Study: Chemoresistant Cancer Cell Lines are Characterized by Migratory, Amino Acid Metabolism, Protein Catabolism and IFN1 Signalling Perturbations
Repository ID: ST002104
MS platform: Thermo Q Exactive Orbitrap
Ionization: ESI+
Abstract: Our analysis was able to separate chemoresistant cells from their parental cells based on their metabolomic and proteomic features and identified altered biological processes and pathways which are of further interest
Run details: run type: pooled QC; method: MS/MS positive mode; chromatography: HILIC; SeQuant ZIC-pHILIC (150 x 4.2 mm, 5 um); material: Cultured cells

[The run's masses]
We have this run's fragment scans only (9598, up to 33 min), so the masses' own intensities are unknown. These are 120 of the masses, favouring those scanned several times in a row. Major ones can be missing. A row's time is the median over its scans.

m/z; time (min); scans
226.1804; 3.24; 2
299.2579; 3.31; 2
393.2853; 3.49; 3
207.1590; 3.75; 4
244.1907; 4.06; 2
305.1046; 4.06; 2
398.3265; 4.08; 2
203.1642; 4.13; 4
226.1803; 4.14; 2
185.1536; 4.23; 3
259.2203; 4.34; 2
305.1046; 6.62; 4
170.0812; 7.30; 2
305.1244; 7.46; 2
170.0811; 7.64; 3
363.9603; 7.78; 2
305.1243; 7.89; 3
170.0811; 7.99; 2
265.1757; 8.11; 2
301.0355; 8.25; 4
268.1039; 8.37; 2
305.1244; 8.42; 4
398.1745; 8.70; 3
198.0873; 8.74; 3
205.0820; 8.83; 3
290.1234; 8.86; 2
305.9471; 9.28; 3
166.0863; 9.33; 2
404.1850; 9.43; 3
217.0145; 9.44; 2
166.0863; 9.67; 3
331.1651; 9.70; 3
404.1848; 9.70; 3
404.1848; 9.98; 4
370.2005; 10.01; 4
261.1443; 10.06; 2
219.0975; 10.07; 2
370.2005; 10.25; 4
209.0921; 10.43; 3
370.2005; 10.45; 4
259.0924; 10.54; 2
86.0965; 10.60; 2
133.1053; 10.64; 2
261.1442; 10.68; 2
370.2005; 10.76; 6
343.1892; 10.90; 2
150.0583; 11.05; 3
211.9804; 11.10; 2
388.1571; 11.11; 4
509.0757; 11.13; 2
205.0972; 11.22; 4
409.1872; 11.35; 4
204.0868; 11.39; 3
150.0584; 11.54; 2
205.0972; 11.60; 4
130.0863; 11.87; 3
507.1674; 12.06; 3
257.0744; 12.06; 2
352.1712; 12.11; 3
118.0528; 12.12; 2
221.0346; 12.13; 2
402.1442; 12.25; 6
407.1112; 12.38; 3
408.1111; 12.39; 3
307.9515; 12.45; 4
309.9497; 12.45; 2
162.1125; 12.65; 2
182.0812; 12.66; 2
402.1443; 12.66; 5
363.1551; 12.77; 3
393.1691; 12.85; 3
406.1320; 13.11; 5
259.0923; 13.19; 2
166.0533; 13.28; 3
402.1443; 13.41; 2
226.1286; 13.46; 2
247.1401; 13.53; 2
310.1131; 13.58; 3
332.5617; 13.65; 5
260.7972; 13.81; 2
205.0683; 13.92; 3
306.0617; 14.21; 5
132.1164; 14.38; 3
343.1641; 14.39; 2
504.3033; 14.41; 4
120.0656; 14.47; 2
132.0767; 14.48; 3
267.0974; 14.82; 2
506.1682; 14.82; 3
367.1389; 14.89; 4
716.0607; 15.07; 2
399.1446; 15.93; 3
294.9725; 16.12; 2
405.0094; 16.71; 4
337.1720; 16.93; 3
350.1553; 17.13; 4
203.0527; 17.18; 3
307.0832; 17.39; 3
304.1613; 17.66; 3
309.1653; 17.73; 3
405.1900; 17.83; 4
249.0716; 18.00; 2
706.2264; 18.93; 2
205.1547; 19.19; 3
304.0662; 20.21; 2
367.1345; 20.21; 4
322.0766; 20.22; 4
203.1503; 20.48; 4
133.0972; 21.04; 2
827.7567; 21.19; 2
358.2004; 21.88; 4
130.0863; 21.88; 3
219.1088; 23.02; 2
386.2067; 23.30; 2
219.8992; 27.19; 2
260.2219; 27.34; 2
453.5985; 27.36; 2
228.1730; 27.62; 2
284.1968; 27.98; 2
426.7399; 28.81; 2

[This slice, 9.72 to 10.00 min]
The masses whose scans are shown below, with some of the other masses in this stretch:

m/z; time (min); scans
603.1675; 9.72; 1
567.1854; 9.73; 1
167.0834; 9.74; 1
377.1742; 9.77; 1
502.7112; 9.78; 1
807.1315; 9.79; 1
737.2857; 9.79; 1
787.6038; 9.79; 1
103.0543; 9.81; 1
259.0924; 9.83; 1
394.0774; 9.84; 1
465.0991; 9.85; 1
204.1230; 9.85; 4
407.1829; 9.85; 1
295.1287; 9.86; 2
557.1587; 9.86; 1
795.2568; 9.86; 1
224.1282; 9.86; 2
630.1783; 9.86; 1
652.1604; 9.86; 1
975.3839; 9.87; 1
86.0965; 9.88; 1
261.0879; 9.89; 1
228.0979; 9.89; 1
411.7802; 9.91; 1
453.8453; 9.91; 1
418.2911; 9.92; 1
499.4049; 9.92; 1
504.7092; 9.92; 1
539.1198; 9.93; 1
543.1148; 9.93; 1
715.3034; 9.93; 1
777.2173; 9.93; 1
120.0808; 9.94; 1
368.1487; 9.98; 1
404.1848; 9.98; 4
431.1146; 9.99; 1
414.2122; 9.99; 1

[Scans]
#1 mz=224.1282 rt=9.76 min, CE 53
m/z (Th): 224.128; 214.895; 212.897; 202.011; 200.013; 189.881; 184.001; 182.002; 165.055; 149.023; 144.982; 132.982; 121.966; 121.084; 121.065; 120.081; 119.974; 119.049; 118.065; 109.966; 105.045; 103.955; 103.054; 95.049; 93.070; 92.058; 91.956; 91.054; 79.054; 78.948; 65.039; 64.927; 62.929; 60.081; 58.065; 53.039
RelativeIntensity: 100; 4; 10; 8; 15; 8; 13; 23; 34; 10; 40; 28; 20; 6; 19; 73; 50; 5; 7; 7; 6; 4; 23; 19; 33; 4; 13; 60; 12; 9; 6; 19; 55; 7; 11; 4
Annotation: Composition C12H18NO3+; not identified further.

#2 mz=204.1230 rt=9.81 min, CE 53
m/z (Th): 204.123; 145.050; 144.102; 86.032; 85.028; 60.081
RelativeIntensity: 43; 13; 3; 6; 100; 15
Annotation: [M]+ of Acetylcarnitine (C9H18NO4); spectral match. C(C)(=O)OC(CC(=O)O)C[N+](C)(C)C Lipid shorthand: CAR 2:0. Class: Fatty Acyls.
Peaks:
- 204.123 C9H18NO4+ (precursor)
- 145.050 C6H9O4+ (piece *CC(CC(=O)O)OC(C)=O)
- 144.102 C7H14NO2+ (C2H4O2 lost)
- 85.028 C4H5O2+ acylcarnitine marker
- 60.081 C3H10N+ protonated trimethylamine

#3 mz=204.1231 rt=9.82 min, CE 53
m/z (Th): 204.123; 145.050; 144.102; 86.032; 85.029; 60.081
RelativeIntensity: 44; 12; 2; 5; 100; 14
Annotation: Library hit: Acetylcarnitine; C9H18NO4; [M]+; CC(=O)OC(CC(=O)O)C[N+](C)(C)C. Shorthand CAR 2:0. A positional isomer or stereoisomer could give the same spectrum. Class: Fatty Acyls.
Peaks:
- 204.123 C9H18NO4+ (precursor)
- 145.050 C6H9O4+ (piece *CC(CC(=O)O)OC(C)=O)
- 144.102 C7H14NO2+ (C2H4O2 lost)
- 85.029 C4H5O2+ acylcarnitine marker
- 60.081 C3H10N+ protonated trimethylamine

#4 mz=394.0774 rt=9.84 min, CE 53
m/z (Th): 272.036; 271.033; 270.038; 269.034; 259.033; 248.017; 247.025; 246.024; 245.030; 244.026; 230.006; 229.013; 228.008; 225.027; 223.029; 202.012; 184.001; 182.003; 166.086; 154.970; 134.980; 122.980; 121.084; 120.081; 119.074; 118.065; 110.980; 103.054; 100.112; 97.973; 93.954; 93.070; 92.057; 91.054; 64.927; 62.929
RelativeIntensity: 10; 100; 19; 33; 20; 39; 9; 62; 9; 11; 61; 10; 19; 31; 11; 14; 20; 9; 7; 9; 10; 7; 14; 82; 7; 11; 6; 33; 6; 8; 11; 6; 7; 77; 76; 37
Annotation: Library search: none. No formula scored well. By mass alone: 120.081 C8H10N+, 118.065 C8H8N+, 103.054 C8H7+, 100.112 C6H14N+, 93.070 C7H9+, 91.054 C7H7+. Possible markers: 120.081 (phenylalanine immonium), 91.054 (benzyl or tropylium).

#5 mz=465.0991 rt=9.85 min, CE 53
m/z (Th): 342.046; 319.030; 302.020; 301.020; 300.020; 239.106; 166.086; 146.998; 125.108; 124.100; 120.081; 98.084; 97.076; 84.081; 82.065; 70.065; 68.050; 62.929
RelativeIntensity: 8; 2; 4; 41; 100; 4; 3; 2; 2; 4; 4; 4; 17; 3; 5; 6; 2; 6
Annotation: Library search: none. No formula scored well. By mass alone: 97.076 C5H9N2+, 70.065 C4H8N+.

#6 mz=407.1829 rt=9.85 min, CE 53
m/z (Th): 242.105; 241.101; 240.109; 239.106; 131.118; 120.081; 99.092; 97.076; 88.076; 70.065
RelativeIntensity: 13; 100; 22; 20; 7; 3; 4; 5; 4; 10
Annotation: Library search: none. Candidate ion formulas, none certain: C21H23N6O3+ 0.32. By mass alone: 131.118 C6H15N2O+, 70.065 C4H8N+.

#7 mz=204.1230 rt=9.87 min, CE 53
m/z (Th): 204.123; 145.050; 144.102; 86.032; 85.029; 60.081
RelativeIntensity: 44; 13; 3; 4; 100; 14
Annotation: [M]+ of Acetylcarnitine (C9H18NO4); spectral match. CC(=O)OC(CC(=O)O)C[N+](C)(C)C A positional isomer or stereoisomer could give the same spectrum. (Lipids and lipid-like molecules / Fatty Acyls).
Peaks:
- 204.123 C9H18NO4+ (precursor)
- 145.050 C6H9O4+ (piece *CC(CC(=O)O)OC(C)=O)
- 144.102 C7H14NO2+ (C2H4O2 lost)
- 85.029 C4H5O2+ acylcarnitine marker
- 60.081 C3H10N+ protonated trimethylamine

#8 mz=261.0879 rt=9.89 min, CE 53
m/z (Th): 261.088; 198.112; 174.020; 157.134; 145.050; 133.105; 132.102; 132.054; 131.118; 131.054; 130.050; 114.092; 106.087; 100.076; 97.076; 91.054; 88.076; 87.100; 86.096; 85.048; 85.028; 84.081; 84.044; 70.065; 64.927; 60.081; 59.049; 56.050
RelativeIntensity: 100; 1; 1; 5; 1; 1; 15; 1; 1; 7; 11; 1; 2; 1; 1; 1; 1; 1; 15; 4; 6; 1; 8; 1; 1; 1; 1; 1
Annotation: Tentatively 4-(2-Hydroxyethyl)-1-piperazineethanesulfonic acid, O=S(=O)(O)CCN1CCN(CCO)CC1 (C8H18N2O4S, [M+Na]+).
Peaks:
- 261.088 C8H18N2NaO4S+ (precursor)
- 174.020 C4H9NNaO3S+ (C4H9NO lost)
- 157.134 C8H17N2O+
- 145.050 C6H9O4+
- 132.102 C6H14NO2+
- 131.118 C6H15N2O+
- 131.054 C6H11OS+
- 130.050 C5H8NO3+
- 114.092 C6H12NO+
- 106.087 C4H12NO2+
- 100.076 C5H10NO+
- 97.076 C5H9N2+
- 91.054 C7H7+
- 88.076 C4H10NO+
- 86.096 C5H12N+
- 85.028 C4H5O2+
- 84.081 C5H10N+
- 84.044 C4H6NO+
- 70.065 C4H8N+
- 60.081 C3H10N+
- 59.049 C3H7O+
- 56.050 C3H6N+
Candidates for C8H18N2O4S [M+Na]+, with the chance of each:
- 4-(2-Hydroxyethyl)-1-piperazineethanesulfonic acid, O=S(=O)(O)CCN1CCN(CCO)CC1 (0.68)
- none of these (0.32)

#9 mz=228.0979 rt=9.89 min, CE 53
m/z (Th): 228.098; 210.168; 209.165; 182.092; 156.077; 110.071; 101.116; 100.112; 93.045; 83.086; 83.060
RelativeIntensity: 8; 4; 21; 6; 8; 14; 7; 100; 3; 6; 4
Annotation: Likely formula C9H13N3O4 ([M+H]+, ion C9H14N3O4+). Likely class: Carboxylic acids and derivatives. The spectrum may be mixed.
Peaks:
- 228.098 C9H14N3O4+ (precursor)
- 182.092 C8H12N3O2+ (CH2O2 lost)
- 156.077 C6H10N3O2+ (C3H4O2 lost)
- 110.071 C5H8N3+
- 100.112 C6H14N+
- 83.086 C6H11+
- 83.060 C4H7N2+
Candidates for C9H13N3O4 [M+H]+, with the chance of each:
- CC(O)C(=O)NC(Cc1cnc[nH]1)C(=O)O (in silico) (0.15)
- 3-hydroxypropionyl histidine, O=C(CCO)NC(Cc1cnc[nH]1)C(=O)O (0.06)
- COCC(=O)NC(Cc1cnc[nH]1)C(=O)O (0.04)
- none of these (0.75)

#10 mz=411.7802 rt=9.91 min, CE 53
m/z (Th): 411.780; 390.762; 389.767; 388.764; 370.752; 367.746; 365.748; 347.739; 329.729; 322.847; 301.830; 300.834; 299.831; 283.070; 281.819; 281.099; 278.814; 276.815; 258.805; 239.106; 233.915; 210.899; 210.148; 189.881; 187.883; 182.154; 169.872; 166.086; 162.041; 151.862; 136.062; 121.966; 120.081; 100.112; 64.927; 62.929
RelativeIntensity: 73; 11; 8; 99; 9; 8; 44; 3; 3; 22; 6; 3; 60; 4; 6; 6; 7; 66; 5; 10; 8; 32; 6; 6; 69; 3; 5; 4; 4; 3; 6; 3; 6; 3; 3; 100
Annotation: Reads as inorganic or metal-containing ion.

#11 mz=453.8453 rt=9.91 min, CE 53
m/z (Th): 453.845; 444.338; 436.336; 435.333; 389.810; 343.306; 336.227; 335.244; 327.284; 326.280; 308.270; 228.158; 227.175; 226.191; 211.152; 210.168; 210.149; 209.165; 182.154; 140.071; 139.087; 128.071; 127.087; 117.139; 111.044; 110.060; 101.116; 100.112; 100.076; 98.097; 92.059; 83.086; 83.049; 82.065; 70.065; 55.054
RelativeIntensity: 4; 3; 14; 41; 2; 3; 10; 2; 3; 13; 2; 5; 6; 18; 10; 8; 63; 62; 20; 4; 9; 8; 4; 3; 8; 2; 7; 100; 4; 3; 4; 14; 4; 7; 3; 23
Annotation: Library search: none. No formula scored well. By mass alone: 139.087 C7H11N2O+, 128.071 C6H10NO2+, 111.044 C6H7O2+, 100.112 C6H14N+, 83.086 C6H11+, 82.065 C5H8N+, 55.054 C4H7+. The spectrum may be mixed.

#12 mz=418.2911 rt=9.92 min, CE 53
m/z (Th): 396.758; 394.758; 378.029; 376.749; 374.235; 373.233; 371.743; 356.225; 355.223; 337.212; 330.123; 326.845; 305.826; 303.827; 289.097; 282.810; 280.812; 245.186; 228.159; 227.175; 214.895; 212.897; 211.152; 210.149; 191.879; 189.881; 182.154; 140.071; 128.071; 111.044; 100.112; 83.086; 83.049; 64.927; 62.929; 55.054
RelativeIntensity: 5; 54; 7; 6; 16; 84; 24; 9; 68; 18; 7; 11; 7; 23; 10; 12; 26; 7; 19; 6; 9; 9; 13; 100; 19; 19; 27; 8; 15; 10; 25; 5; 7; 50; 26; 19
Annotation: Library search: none. Candidate ion formulas, none certain: C20H40N3O6+ 0.39. Precursor loses C2H7N to 373.233. By mass alone: 140.071 C7H10NO2+, 128.071 C6H10NO2+, 111.044 C6H7O2+, 100.112 C6H14N+, 83.086 C6H11+, 83.049 C5H7O+, 55.054 C4H7+.

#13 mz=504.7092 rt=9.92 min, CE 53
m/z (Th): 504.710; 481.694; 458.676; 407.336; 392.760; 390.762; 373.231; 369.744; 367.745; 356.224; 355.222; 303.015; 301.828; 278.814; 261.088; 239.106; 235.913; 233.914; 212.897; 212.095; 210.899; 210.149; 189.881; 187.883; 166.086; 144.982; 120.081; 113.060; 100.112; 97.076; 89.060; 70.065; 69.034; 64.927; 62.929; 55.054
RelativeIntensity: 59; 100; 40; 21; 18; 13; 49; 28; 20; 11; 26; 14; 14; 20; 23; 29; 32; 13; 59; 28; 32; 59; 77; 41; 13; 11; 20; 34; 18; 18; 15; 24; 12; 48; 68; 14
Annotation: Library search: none. No formula scored well. By mass alone: 120.081 C8H10N+, 113.060 C6H9O2+, 100.112 C6H14N+, 97.076 C5H9N2+, 89.060 C4H9O2+, 70.065 C4H8N+, 69.034 C4H5O+, 55.054 C4H7+. Possible markers: 120.081 (phenylalanine immonium), 70.065 (proline immonium).

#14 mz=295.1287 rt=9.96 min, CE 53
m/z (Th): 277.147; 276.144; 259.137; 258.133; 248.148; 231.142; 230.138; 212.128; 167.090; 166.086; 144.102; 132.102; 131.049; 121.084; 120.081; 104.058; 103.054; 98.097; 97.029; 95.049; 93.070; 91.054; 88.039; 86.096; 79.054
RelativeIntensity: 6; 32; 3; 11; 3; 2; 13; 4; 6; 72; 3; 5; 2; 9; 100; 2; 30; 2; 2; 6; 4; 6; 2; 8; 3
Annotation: Likely formula C14H18N2O5 ([M+H]+, ion C14H19N2O5+). Likely class: Carboxylic acids and derivatives.
Peaks:
- 212.128 C11H18NO3+ (C3HNO2 lost)
- 166.086 C9H12NO2+
- 132.102 C6H14NO2+
- 120.081 C8H10N+
- 103.054 C8H7+
- 95.049 C6H7O+
- 91.054 C7H7+
- 86.096 C5H12N+

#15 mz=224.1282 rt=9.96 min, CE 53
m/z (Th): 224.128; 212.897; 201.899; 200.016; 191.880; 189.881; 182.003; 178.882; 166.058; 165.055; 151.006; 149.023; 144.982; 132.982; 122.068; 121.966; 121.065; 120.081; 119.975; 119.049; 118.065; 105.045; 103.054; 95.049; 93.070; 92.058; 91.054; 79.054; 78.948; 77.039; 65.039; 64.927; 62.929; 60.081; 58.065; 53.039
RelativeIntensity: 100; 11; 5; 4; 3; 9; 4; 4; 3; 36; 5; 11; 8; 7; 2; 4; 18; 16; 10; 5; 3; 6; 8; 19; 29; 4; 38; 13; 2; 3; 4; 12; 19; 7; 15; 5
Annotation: Composition C12H18NO3+; not identified further.
Peaks:
- 224.128 C12H18NO3+ (precursor)
- 165.055 C9H9O3+ (C3H9N lost)
- 121.065 C8H9O+
- 120.081 C8H10N+
- 119.049 C8H7O+
- 118.065 C8H8N+
- 103.054 C8H7+
- 95.049 C6H7O+
- 93.070 C7H9+
- 91.054 C7H7+
- 79.054 C6H7+
- 77.039 C6H5+
- 65.039 C5H5+
- 60.081 C3H10N+
- 58.065 C3H8N+
- 53.039 C4H5+

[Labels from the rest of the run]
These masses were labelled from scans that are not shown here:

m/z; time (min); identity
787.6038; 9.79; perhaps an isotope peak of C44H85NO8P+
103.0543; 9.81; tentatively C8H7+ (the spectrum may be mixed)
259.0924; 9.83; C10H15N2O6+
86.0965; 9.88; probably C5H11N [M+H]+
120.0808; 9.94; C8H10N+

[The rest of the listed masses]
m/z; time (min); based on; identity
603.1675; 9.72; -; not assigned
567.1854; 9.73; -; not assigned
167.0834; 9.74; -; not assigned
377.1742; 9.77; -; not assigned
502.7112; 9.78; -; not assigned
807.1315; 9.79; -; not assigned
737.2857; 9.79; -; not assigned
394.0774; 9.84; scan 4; not assigned
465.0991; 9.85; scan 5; not assigned
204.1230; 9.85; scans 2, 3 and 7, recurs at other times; putatively Acetylcarnitine, C9H18NO4 [M]+ (perhaps background, or a peak's tail)
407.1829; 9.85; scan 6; not assigned
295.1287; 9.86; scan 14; probably C14H18N2O5 [M+H]+
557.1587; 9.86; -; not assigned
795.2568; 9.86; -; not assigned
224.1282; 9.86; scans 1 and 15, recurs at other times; probably C12H18NO3+ (perhaps background, or a peak's tail)
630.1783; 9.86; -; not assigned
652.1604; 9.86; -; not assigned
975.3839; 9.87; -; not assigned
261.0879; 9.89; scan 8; tentatively 4-(2-Hydroxyethyl)-1-piperazineethanesulfonic acid, C8H18N2O4S [M+Na]+, usually a lab contaminant
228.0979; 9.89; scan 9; probably C9H13N3O4 [M+H]+ (the spectrum may be mixed)
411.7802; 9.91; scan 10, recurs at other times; probably an inorganic or metal-containing ion (perhaps background, or a peak's tail)
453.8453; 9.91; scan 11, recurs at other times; not assigned (perhaps background, or a peak's tail)
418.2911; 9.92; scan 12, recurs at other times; not assigned (perhaps background, or a peak's tail)
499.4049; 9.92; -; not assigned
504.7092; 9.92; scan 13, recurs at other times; not assigned (perhaps background, or a peak's tail)
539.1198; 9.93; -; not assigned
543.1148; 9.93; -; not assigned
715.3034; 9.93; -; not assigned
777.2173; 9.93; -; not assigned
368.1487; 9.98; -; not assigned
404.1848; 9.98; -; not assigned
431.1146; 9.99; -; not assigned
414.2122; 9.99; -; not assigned